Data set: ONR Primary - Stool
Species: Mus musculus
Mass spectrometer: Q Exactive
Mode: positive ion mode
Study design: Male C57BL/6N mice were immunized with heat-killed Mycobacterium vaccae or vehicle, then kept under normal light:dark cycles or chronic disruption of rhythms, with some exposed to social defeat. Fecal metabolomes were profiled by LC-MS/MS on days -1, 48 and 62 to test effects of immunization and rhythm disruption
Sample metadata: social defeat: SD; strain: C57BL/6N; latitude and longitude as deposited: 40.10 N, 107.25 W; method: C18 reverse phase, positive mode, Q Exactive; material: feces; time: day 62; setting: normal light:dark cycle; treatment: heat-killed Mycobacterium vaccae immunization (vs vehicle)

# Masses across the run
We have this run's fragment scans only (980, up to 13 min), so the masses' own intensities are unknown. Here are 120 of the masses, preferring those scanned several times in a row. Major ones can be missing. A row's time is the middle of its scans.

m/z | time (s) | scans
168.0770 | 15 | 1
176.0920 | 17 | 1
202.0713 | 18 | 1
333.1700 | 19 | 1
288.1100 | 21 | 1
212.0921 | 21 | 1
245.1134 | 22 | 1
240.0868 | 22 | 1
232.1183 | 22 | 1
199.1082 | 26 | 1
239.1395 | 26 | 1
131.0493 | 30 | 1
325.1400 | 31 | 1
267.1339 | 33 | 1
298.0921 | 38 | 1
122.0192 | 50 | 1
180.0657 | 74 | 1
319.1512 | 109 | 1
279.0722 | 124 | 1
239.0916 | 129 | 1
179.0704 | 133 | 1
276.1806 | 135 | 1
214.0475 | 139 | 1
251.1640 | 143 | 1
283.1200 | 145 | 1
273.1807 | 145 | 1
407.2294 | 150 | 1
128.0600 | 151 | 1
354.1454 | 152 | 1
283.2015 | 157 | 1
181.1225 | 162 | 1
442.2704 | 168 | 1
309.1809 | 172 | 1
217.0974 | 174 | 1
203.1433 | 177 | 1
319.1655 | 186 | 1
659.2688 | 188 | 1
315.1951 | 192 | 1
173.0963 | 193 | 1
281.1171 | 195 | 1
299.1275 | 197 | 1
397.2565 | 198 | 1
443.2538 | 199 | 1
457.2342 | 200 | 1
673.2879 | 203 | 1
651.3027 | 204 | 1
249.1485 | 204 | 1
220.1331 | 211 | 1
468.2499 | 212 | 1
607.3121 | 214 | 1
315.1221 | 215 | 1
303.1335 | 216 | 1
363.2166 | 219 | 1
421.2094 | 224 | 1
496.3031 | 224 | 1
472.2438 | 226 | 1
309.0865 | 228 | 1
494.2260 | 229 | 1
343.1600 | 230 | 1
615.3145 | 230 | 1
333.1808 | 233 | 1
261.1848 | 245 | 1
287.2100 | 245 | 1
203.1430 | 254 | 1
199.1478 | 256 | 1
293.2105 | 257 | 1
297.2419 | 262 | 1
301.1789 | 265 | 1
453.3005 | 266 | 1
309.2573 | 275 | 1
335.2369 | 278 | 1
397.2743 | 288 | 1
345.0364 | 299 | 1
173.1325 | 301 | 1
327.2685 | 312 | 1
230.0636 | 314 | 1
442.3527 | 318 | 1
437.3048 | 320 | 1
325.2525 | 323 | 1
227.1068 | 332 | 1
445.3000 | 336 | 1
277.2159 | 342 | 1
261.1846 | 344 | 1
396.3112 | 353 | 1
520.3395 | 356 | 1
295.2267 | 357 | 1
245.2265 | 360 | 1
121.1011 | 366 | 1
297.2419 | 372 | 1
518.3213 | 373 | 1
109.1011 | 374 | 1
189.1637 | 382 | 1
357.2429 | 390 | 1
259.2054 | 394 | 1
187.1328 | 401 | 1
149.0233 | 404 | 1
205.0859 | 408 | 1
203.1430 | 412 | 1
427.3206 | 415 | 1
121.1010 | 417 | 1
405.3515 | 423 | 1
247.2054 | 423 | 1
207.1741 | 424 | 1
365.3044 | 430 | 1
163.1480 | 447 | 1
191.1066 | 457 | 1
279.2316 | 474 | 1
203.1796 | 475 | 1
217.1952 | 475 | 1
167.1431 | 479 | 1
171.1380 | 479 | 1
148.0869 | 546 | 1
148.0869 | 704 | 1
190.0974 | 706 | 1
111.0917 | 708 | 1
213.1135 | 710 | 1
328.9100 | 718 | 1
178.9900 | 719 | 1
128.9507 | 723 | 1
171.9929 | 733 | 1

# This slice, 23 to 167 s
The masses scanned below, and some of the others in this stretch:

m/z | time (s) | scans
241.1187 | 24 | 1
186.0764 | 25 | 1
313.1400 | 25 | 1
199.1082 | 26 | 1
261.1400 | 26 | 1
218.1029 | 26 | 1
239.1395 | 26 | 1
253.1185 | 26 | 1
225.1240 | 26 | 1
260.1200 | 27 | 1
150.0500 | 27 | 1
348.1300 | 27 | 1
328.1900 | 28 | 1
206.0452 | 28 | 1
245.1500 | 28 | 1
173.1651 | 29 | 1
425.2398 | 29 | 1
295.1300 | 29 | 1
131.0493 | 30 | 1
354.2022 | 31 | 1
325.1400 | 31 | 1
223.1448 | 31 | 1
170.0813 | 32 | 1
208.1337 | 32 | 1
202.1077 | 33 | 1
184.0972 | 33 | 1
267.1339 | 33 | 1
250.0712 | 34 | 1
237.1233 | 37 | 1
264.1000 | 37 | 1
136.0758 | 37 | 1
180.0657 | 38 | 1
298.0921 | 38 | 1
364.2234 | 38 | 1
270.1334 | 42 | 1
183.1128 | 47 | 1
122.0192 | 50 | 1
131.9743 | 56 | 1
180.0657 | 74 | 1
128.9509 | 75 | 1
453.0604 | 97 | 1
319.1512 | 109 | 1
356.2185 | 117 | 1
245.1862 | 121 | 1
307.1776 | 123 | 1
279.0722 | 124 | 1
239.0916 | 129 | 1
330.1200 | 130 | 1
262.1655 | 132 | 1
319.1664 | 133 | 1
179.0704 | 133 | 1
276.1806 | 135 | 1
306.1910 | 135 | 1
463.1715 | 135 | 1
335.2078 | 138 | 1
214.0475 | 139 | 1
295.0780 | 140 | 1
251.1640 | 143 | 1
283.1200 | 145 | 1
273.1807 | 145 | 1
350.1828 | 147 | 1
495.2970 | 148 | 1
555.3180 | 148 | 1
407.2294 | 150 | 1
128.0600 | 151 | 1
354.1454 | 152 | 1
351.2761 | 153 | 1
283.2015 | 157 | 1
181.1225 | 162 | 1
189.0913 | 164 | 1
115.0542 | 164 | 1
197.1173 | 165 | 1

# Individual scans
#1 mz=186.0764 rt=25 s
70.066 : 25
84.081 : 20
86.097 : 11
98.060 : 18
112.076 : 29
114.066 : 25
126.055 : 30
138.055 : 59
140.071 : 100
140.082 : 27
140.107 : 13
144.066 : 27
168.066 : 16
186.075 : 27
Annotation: Composition C8H12NO4+; not identified further.
Peaks:
70.066 C4H8N+ loss of C4H4O4
84.081 C5H10N+ loss of C3H2O4
86.097 C5H12N+ loss of C3O4
98.060 C5H8NO+ loss of C3H4O3
112.076 C6H10NO+ loss of C2H2O3
126.055 C6H8NO2+ loss of C2H4O2
138.055 C7H8NO2+ loss of CH4O2
140.071 C7H10NO2+ loss of CH2O2
144.066 C6H10NO3+ loss of C2H2O
168.066 C8H10NO3+ loss of H2O
186.075 precursor

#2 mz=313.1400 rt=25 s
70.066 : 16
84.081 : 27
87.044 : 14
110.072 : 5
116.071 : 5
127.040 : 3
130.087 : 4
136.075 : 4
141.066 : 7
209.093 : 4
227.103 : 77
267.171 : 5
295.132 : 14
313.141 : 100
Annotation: Best ion formula, uncertain: C14H21N2O6+.
Peaks:
70.066 C4H8N+
84.081 C5H10N+
87.044 C4H7O2+
116.071 C5H10NO2+ loss of C9H11NO4
130.087 C6H12NO2+ loss of C8H9NO4
136.075 C8H10NO+ loss of C6H11NO5
141.066 C6H9N2O2+ loss of C8H12O4
209.093 C10H13N2O3+ loss of C4H8O3
227.103 C10H15N2O4+ loss of C4H6O2
313.141 precursor

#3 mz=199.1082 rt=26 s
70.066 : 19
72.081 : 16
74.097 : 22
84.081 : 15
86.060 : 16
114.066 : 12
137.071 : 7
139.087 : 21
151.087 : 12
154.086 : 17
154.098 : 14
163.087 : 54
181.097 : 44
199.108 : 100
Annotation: Composition C9H15N2O3+; not identified further.
Peaks:
70.066 C4H8N+ loss of C5H7NO3
72.081 C4H10N+ loss of C5H5NO3
74.097 C4H12N+ loss of C5H3NO3
84.081 C5H10N+ loss of C4H5NO3
86.060 C4H8NO+ loss of C5H7NO2
137.071 C7H9N2O+ loss of C2H6O2
139.087 C7H11N2O+ loss of C2H4O2
151.087 C8H11N2O+ loss of CH4O2
154.086 C8H12NO2+ loss of CH3NO
163.087 C9H11N2O+ loss of 2 H2O
181.097 C9H13N2O2+ loss of H2O
199.108 precursor

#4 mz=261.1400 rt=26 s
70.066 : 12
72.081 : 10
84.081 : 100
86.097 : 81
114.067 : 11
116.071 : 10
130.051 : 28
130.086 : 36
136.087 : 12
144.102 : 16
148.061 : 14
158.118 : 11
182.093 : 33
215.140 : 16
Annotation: Small ions: 158.118 C8H16NO2+, 144.102 C7H14NO2+, 130.086 C6H12NO2+, 116.071 C5H10NO2+, 86.097 C5H12N+, 84.081 C5H10N+, 72.081 C4H10N+, 70.066 C4H8N+. Commonly read as 86.097 (leucine or isoleucine immonium), 84.081 (lysine or pipecolate immonium), though other structures fit.

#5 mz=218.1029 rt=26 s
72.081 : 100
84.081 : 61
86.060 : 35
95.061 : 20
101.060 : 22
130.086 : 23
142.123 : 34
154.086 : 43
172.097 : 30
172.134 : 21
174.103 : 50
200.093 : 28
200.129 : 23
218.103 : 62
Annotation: Ion C9H16NO5+, likely [M+H]+ of C9H15NO5; structure open. Likely class: Carboxylic acids and derivatives.
Peaks:
72.081 C4H10N+ loss of C5H6O5
84.081 C5H10N+ loss of C4H6O5
86.060 C4H8NO+ loss of C5H8O4
101.060 C5H9O2+ loss of C4H7NO3
130.086 C6H12NO2+ loss of C3H4O3
154.086 C8H12NO2+ loss of CH2O2 + H2O
172.097 C8H14NO3+ loss of CH2O2
200.093 C9H14NO4+ loss of H2O
218.103 precursor

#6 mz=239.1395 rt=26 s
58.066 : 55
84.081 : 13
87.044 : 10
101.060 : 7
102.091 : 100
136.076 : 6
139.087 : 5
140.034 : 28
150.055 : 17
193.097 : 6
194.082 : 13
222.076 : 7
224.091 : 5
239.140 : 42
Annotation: Ion C12H19N2O3+, likely [M+H]+ of C12H18N2O3; structure open. This scan alone may not settle the call.
Peaks:
58.066 C3H8N+ loss of C9H11NO3
84.081 C5H10N+ loss of C7H9NO3
87.044 C4H7O2+ loss of C8H12N2O
101.060 C5H9O2+ loss of C7H10N2O
102.091 C5H12NO+ loss of C7H7NO2
136.076 C8H10NO+ loss of C4H9NO2
139.087 C7H11N2O+ loss of C5H8O2
140.034 C6H6NO3+ loss of C6H13N
150.055 C8H8NO2+ loss of C4H11NO
193.097 C10H13N2O2+ loss of C2H6O
194.082 C10H12NO3+ loss of C2H7N
239.140 precursor

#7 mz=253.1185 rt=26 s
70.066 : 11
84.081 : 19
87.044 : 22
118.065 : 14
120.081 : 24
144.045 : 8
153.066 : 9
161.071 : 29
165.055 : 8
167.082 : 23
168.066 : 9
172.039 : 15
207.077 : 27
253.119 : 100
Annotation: Ion C12H17N2O4+, likely [M+H]+ of C12H16N2O4; structure open.
Peaks:
70.066 C4H8N+ loss of C8H9NO4
84.081 C5H10N+ loss of C7H7NO4
87.044 C4H7O2+ loss of C8H10N2O2
118.065 C8H8N+ loss of C4H9NO4
120.081 C8H10N+ loss of C4H7NO4
144.045 C9H6NO+
153.066 C7H9N2O2+ loss of C5H8O2
161.071 C9H9N2O+ loss of C3H8O3
165.055 C9H9O3+ loss of C3H8N2O
167.082 C8H11N2O2+ loss of C4H6O2
168.066 C8H10NO3+ loss of C4H7NO
172.039 C10H6NO2+
207.077 C10H11N2O3+ loss of C2H6O
253.119 precursor

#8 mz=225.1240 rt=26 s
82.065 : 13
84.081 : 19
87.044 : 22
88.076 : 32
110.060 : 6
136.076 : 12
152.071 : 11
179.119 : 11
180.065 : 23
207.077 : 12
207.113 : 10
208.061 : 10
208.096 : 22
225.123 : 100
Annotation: Composition C11H17N2O3+; not identified further.
Peaks:
82.065 C5H8N+ loss of C6H9NO3
84.081 C5H10N+ loss of C6H7NO3
87.044 C4H7O2+ loss of C7H10N2O
88.076 C4H10NO+ loss of C7H7NO2
110.060 C6H8NO+ loss of C5H9NO2
136.076 C8H10NO+ loss of C3H7NO2
152.071 C8H10NO2+ loss of C3H7NO
179.119 C10H15N2O+ loss of CH2O2
180.065 C9H10NO3+ loss of C2H7N
207.113 C11H15N2O2+ loss of H2O
208.096 C11H14NO3+ loss of NH3
225.123 precursor

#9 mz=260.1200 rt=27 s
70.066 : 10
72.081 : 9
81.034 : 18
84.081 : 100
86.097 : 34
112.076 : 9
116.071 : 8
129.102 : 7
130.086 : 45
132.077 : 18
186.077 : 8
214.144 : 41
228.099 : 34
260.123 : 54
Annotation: Small ions: 130.086 C6H12NO2+, 116.071 C5H10NO2+, 70.066 C4H8N+.

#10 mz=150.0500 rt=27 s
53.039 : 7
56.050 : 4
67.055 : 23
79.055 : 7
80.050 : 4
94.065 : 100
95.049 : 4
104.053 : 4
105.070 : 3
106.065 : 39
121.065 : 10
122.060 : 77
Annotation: Small ions: 79.055 C6H7+.

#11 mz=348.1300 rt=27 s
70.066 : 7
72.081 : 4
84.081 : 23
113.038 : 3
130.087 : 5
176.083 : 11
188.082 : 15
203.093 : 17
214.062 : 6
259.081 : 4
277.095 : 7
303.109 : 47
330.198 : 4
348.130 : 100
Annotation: Best ion formula, uncertain: C15H18N5O5+.
Peaks:
70.066 C4H8N+
72.081 C4H10N+
84.081 C5H10N+
113.038 C9H5+
130.087 C6H12NO2+
176.083 C9H10N3O+ loss of C6H8N2O4
188.082 C10H10N3O+ loss of C5H8N2O4
203.093 C10H11N4O+ loss of C5H7NO4
214.062 C11H8N3O2+ loss of C4H10N2O3
303.109 C14H15N4O4+ loss of CH3NO
348.130 precursor

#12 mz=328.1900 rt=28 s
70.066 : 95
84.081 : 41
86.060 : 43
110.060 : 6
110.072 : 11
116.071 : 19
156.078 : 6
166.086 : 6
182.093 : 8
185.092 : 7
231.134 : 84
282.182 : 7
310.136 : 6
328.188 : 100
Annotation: Small ions: 116.071 C5H10NO2+, 110.060 C6H8NO+, 86.060 C4H8NO+, 84.081 C5H10N+, 70.066 C4H8N+. Commonly read as 84.081 (lysine or pipecolate immonium), 70.066 (proline immonium), though other structures fit.

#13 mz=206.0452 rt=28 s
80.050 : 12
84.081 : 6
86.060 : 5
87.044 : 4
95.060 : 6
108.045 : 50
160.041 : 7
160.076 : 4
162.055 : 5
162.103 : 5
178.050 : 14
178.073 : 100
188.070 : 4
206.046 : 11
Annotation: Composition C10H8NO4+; not identified further. This scan alone may not settle the call.

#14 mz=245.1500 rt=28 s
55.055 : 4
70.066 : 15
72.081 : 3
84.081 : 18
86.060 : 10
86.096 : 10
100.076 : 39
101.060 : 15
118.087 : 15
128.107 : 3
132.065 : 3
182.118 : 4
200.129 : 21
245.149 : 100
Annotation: Composition C11H21N2O4+; not identified further. Likely class: Carboxylic acids and derivatives.
Peaks:
55.055 C4H7+ loss of C7H14N2O4
70.066 C4H8N+ loss of C7H13NO4
72.081 C4H10N+ loss of C7H11NO4
84.081 C5H10N+ loss of C6H11NO4
86.060 C4H8NO+ loss of C7H13NO3
86.096 C5H12N+ loss of C6H9NO4
100.076 C5H10NO+ loss of C6H11NO3
101.060 C5H9O2+ loss of C6H12N2O2
118.087 C5H12NO2+ loss of C6H9NO2
128.107 C7H14NO+ loss of C4H7NO3
132.065 C5H10NO3+ loss of C6H11NO
182.118 C10H16NO2+ loss of CH5NO2
200.129 C10H18NO3+ loss of CH3NO
245.149 precursor

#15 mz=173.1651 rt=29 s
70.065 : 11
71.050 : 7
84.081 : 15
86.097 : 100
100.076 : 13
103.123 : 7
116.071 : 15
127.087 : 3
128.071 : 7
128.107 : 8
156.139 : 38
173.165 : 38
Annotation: Ion C9H21N2O+, likely [M+H]+ of C9H20N2O; structure open. Likely class: Carboximidic acids and derivatives.
Peaks:
70.065 C4H8N+ loss of C5H13NO
71.050 C4H7O+ loss of C5H14N2
84.081 C5H10N+ loss of C4H11NO
86.097 C5H12N+ loss of C4H9NO
100.076 C5H10NO+ loss of C4H11N
103.123 C5H15N2+ loss of C4H6O
128.107 C7H14NO+ loss of C2H7N
156.139 C9H18NO+ loss of NH3
173.165 precursor

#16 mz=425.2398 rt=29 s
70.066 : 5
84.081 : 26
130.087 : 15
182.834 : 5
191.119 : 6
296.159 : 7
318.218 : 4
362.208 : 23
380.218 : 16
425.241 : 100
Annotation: Ion C20H33N4O6+, likely [M+H]+ of C20H32N4O6; structure open. Likely class: Carboxylic acids and derivatives.
Peaks:
70.066 C4H8N+
84.081 C5H10N+
130.087 C6H12NO2+
191.119 C11H15N2O+
296.159 C14H22N3O4+ loss of C6H11NO2
318.218 C18H28N3O2+ loss of C2H5NO4
362.208 C19H28N3O4+ loss of CH5NO2
380.218 C19H30N3O5+ loss of CH3NO
425.241 precursor

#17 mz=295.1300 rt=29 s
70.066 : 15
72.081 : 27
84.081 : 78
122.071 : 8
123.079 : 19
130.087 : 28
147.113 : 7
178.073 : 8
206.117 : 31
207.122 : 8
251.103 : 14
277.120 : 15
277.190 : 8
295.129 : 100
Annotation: Ion C14H19N2O5+, likely [M+H]+ of C14H18N2O5; structure open.
Peaks:
70.066 C4H8N+
72.081 C4H10N+
84.081 C5H10N+
130.087 C6H12NO2+ loss of C8H7NO3
147.113 C6H15N2O2+ loss of C8H4O3
206.117 C12H16NO2+ loss of C2H3NO3
251.103 C12H15N2O4+ loss of C2H4O
277.120 C14H17N2O4+ loss of H2O
295.129 precursor
Ranked candidates for C14H18N2O5 [M+H]+:
2-[(5-amino-1-carboxypentyl)carbamoyl]benzoic acid, NCCCCC(NC(=O)c1ccccc1C(=O)O)C(=O)O, p=0.33
2-[[(5S)-5-amino-5-carboxypentyl]carbamoyl]benzoic acid, NC(CCCCNC(=O)c1ccccc1C(=O)O)C(=O)O, p=0.08
other, p=0.59

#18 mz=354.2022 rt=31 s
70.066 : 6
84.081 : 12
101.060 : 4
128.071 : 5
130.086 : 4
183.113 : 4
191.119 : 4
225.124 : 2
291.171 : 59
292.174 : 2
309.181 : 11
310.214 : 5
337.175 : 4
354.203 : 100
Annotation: Best ion formula, uncertain: C17H28N3O5+.
Peaks:
70.066 C4H8N+
84.081 C5H10N+
101.060 C5H9O2+
128.071 C6H10NO2+
130.086 C6H12NO2+
183.113 C9H15N2O2+ loss of C8H13NO3
191.119 C11H15N2O+ loss of C6H13NO4
291.171 C16H23N2O3+ loss of CH5NO2
309.181 C16H25N2O4+ loss of CH3NO
310.214 C16H28N3O3+ loss of CO2
337.175 C17H25N2O5+ loss of NH3
354.203 precursor

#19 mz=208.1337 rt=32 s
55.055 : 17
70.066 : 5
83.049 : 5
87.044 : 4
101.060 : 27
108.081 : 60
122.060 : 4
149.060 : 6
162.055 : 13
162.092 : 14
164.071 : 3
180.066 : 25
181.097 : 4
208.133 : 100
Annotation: Composition C12H18NO2+; not identified further.
Peaks:
55.055 C4H7+ loss of C8H11NO2
70.066 C4H8N+ loss of C8H10O2
83.049 C5H7O+ loss of C7H11NO
87.044 C4H7O2+ loss of C8H11N
101.060 C5H9O2+ loss of C7H9N
108.081 C7H10N+ loss of C5H8O2
122.060 C7H8NO+ loss of C5H10O
149.060 C9H9O2+ loss of C3H9N
162.092 C10H12NO+ loss of C2H6O
164.071 C9H10NO2+ loss of C3H8
208.133 precursor

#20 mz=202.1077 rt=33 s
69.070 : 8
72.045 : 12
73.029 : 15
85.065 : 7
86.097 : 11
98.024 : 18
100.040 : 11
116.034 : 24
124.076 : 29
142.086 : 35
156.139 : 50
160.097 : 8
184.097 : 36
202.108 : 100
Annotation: [M+H-H2O]+ of C9H17NO5, probably pantothenic acid, CC(C)(CO)C(O)C(=O)NCCC(=O)O. Likely class: Organooxygen compounds.
Peaks:
69.070 C5H9+ loss of C4H7NO4
72.045 C3H6NO+ loss of C6H10O3
73.029 C3H5O2+ loss of C6H11NO2
85.065 C5H9O+ loss of C4H7NO3
86.097 C5H12N+ loss of C4H4O4
98.024 C4H4NO2+ loss of C5H12O2
100.040 C4H6NO2+ loss of C5H10O2
116.034 C4H6NO3+ (piece *C(=O)NCCC(=O)O)
124.076 C7H10NO+ loss of C2H6O3
142.086 C7H12NO2+ loss of C2H4O2
160.097 C7H14NO3+ loss of C2H2O
184.097 C9H14NO3+ loss of H2O
202.108 precursor
Ranked candidates for C9H17NO5 [M+H-H2O]+:
pantothenic acid, CC(C)(CO)C(O)C(=O)NCCC(=O)O, p=0.84
other, p=0.16

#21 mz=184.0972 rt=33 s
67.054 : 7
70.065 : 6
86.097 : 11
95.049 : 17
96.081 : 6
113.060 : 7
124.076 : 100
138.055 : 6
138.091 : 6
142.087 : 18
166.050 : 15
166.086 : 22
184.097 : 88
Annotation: Appears at about the same time as scan 20, and together they fit one molecule, C9H17NO5, as [M+H-H2O]+ there and [M+H-2H2O]+ here. That would make the ion C9H14NO3+.
Peaks:
67.054 C5H7+ loss of C4H7NO3
70.065 C4H8N+ loss of C5H6O3
86.097 C5H12N+ loss of C4H2O3
95.049 C6H7O+ loss of C3H7NO2
96.081 C6H10N+ loss of C3H4O3
113.060 C6H9O2+ loss of C3H5NO
124.076 C7H10NO+ loss of C2H4O2
138.055 C7H8NO2+ loss of C2H6O
138.091 C8H12NO+ loss of CH2O2
142.087 C7H12NO2+ loss of C2H2O
166.086 C9H12NO2+ loss of H2O
184.097 precursor

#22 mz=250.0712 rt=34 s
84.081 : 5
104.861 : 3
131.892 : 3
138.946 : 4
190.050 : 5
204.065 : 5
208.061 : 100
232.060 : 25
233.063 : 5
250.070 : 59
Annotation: Composition C12H12NO5+; not identified further.
Peaks:
190.050 C10H8NO3+ loss of C2H4O2
204.065 C11H10NO3+ loss of CH2O2
208.061 C10H10NO4+ loss of C2H2O
232.060 C12H10NO4+ loss of H2O
250.070 precursor

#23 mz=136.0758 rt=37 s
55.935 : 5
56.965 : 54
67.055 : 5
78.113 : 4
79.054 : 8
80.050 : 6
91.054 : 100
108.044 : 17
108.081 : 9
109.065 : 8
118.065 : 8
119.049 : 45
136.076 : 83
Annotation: Composition C8H10NO+; not identified further.
Peaks:
67.055 C5H7+ loss of C3H3NO
79.054 C6H7+ loss of C2H3NO
80.050 C5H6N+ loss of C3H4O
91.054 C7H7+ loss of CH3NO
108.044 C6H6NO+ loss of C2H4
108.081 C7H10N+ loss of CO
109.065 C7H9O+ loss of HCN
118.065 C8H8N+ loss of H2O
119.049 C8H7O+ loss of NH3
136.076 precursor

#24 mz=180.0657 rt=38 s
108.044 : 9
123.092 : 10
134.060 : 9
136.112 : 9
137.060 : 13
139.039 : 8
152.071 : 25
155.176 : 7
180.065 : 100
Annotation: Composition C9H10NO3+; not identified further.
Peaks:
108.044 C6H6NO+ loss of C3H4O2
134.060 C8H8NO+ loss of CH2O2
137.060 C8H9O2+ loss of HNCO
139.039 C7H7O3+ loss of C2H3N
152.071 C8H10NO2+ loss of CO
180.065 precursor

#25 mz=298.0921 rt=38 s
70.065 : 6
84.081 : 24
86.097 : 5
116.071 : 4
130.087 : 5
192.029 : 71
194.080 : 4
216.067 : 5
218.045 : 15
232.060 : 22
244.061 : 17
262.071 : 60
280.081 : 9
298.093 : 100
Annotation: Ion C13H16NO7+, likely [M+H]+ of C13H15NO7; structure open.
Peaks:
70.065 C4H8N+
84.081 C5H10N+
86.097 C5H12N+
116.071 C5H10NO2+ loss of C8H6O5
130.087 C6H12NO2+ loss of C7H4O5
192.029 C9H6NO4+ loss of C4H10O3
216.067 C12H10NO3+
218.045 C11H8NO4+
232.060 C12H10NO4+
244.061 C13H10NO4+ loss of 3 H2O
262.071 C13H12NO5+ loss of 2 H2O
280.081 C13H14NO6+ loss of H2O
298.093 precursor

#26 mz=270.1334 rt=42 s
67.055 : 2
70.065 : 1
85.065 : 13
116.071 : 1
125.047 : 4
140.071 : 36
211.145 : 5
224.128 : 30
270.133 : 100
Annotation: Best ion formula, uncertain: C13H20NO5+.
Peaks:
67.055 C5H7+
85.065 C5H9O+ loss of C8H11NO4
125.047 C6H7NO2+•
140.071 C7H10NO2+ loss of C6H10O3
224.128 C12H18NO3+ loss of CH2O2
270.133 precursor

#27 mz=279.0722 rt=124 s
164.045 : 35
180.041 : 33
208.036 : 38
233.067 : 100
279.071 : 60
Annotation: Ion C11H11N4O5+, likely [M+H]+ of C11H10N4O5; structure open.
Peaks:
164.045 C7H6N3O2+ loss of C4H5NO3
180.041 C7H6N3O3+ loss of C4H5NO2
208.036 C8H6N3O4+ loss of C3H5NO
233.067 C10H9N4O3+ loss of CH2O2
279.071 precursor
Ranked candidates for C11H10N4O5 [M+H]+:
O=C(O)C1CCCN1c1ccc([N+](=O)[O-])c2nonc12, p=0.38
other, p=0.62

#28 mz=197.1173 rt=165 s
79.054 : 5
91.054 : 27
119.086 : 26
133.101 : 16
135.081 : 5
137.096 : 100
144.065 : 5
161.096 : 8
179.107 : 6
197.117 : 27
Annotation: Composition C11H17O3+; not identified further.
Peaks:
79.054 C6H7+ loss of C5H10O3
91.054 C7H7+ loss of C4H10O3
119.086 C9H11+ loss of C2H6O3
133.101 C10H13+ loss of CH2O2 + H2O
135.081 C9H11O+ loss of C2H6O2
137.096 C9H13O+ loss of C2H4O2
161.096 C11H13O+ loss of 2 H2O
179.107 C11H15O2+ loss of H2O
197.117 precursor

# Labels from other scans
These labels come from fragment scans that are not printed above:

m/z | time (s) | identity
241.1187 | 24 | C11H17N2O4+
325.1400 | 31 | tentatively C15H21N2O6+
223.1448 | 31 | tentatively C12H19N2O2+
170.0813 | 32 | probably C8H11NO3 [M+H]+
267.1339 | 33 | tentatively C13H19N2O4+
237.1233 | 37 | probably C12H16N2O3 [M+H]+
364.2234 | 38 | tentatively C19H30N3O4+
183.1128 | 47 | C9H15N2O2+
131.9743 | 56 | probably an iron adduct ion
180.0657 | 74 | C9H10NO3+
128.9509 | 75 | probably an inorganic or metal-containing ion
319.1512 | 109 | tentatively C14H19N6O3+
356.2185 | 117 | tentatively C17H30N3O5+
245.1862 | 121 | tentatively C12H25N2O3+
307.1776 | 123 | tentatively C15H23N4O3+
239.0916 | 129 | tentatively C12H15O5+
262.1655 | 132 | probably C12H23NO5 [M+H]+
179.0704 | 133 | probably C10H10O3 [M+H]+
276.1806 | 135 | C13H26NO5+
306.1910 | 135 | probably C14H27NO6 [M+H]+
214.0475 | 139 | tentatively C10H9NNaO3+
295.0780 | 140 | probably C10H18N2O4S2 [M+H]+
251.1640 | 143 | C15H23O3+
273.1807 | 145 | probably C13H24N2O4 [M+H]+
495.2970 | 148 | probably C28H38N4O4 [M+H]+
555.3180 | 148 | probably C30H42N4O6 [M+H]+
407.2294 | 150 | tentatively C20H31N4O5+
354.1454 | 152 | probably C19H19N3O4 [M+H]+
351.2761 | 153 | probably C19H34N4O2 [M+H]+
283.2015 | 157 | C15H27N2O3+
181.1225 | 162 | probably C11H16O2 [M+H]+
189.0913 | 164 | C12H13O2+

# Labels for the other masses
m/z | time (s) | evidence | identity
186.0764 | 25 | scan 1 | C8H12NO4+
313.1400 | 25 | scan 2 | tentatively C14H21N2O6+
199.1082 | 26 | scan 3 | C9H15N2O3+
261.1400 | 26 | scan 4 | no label
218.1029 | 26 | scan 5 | probably C9H15NO5 [M+H]+
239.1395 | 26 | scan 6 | probably C12H18N2O3 [M+H]+
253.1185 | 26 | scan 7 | probably C12H16N2O4 [M+H]+
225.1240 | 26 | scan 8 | C11H17N2O3+
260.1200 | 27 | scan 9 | no label
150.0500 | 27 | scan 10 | no label
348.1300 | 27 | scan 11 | tentatively C15H18N5O5+
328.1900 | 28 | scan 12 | no label
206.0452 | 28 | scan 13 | probably C10H8NO4+
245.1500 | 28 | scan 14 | C11H21N2O4+
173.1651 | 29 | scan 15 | probably C9H20N2O [M+H]+
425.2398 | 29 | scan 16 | probably C20H32N4O6 [M+H]+
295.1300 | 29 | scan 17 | probably C14H18N2O5 [M+H]+
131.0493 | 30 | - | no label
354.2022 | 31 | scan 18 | tentatively C17H28N3O5+
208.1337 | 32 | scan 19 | C12H18NO2+
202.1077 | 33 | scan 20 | likely pantothenic acid, C9H17NO5 [M+H-H2O]+
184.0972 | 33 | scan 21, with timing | probably [M+H-2H2O]+ of the molecule that gives 202.1077 (likely pantothenic acid)
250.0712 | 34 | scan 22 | C12H12NO5+
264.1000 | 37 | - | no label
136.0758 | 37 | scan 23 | C8H10NO+
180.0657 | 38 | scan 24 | C9H10NO3+
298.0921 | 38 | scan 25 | probably C13H15NO7 [M+H]+
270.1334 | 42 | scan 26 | tentatively C13H20NO5+
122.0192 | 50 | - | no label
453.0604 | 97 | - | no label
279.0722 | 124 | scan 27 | probably C11H10N4O5 [M+H]+
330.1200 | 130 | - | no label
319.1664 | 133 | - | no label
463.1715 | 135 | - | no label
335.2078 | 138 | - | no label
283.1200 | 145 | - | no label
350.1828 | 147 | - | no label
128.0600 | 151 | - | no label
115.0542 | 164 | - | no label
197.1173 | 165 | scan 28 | C11H17O3+

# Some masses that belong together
- At 33 s, 2 masses probably come from one molecule, likely pantothenic acid (C9H17NO5): 202.1077 [M+H-H2O]+ and 184.0972 [M+H-2H2O]+.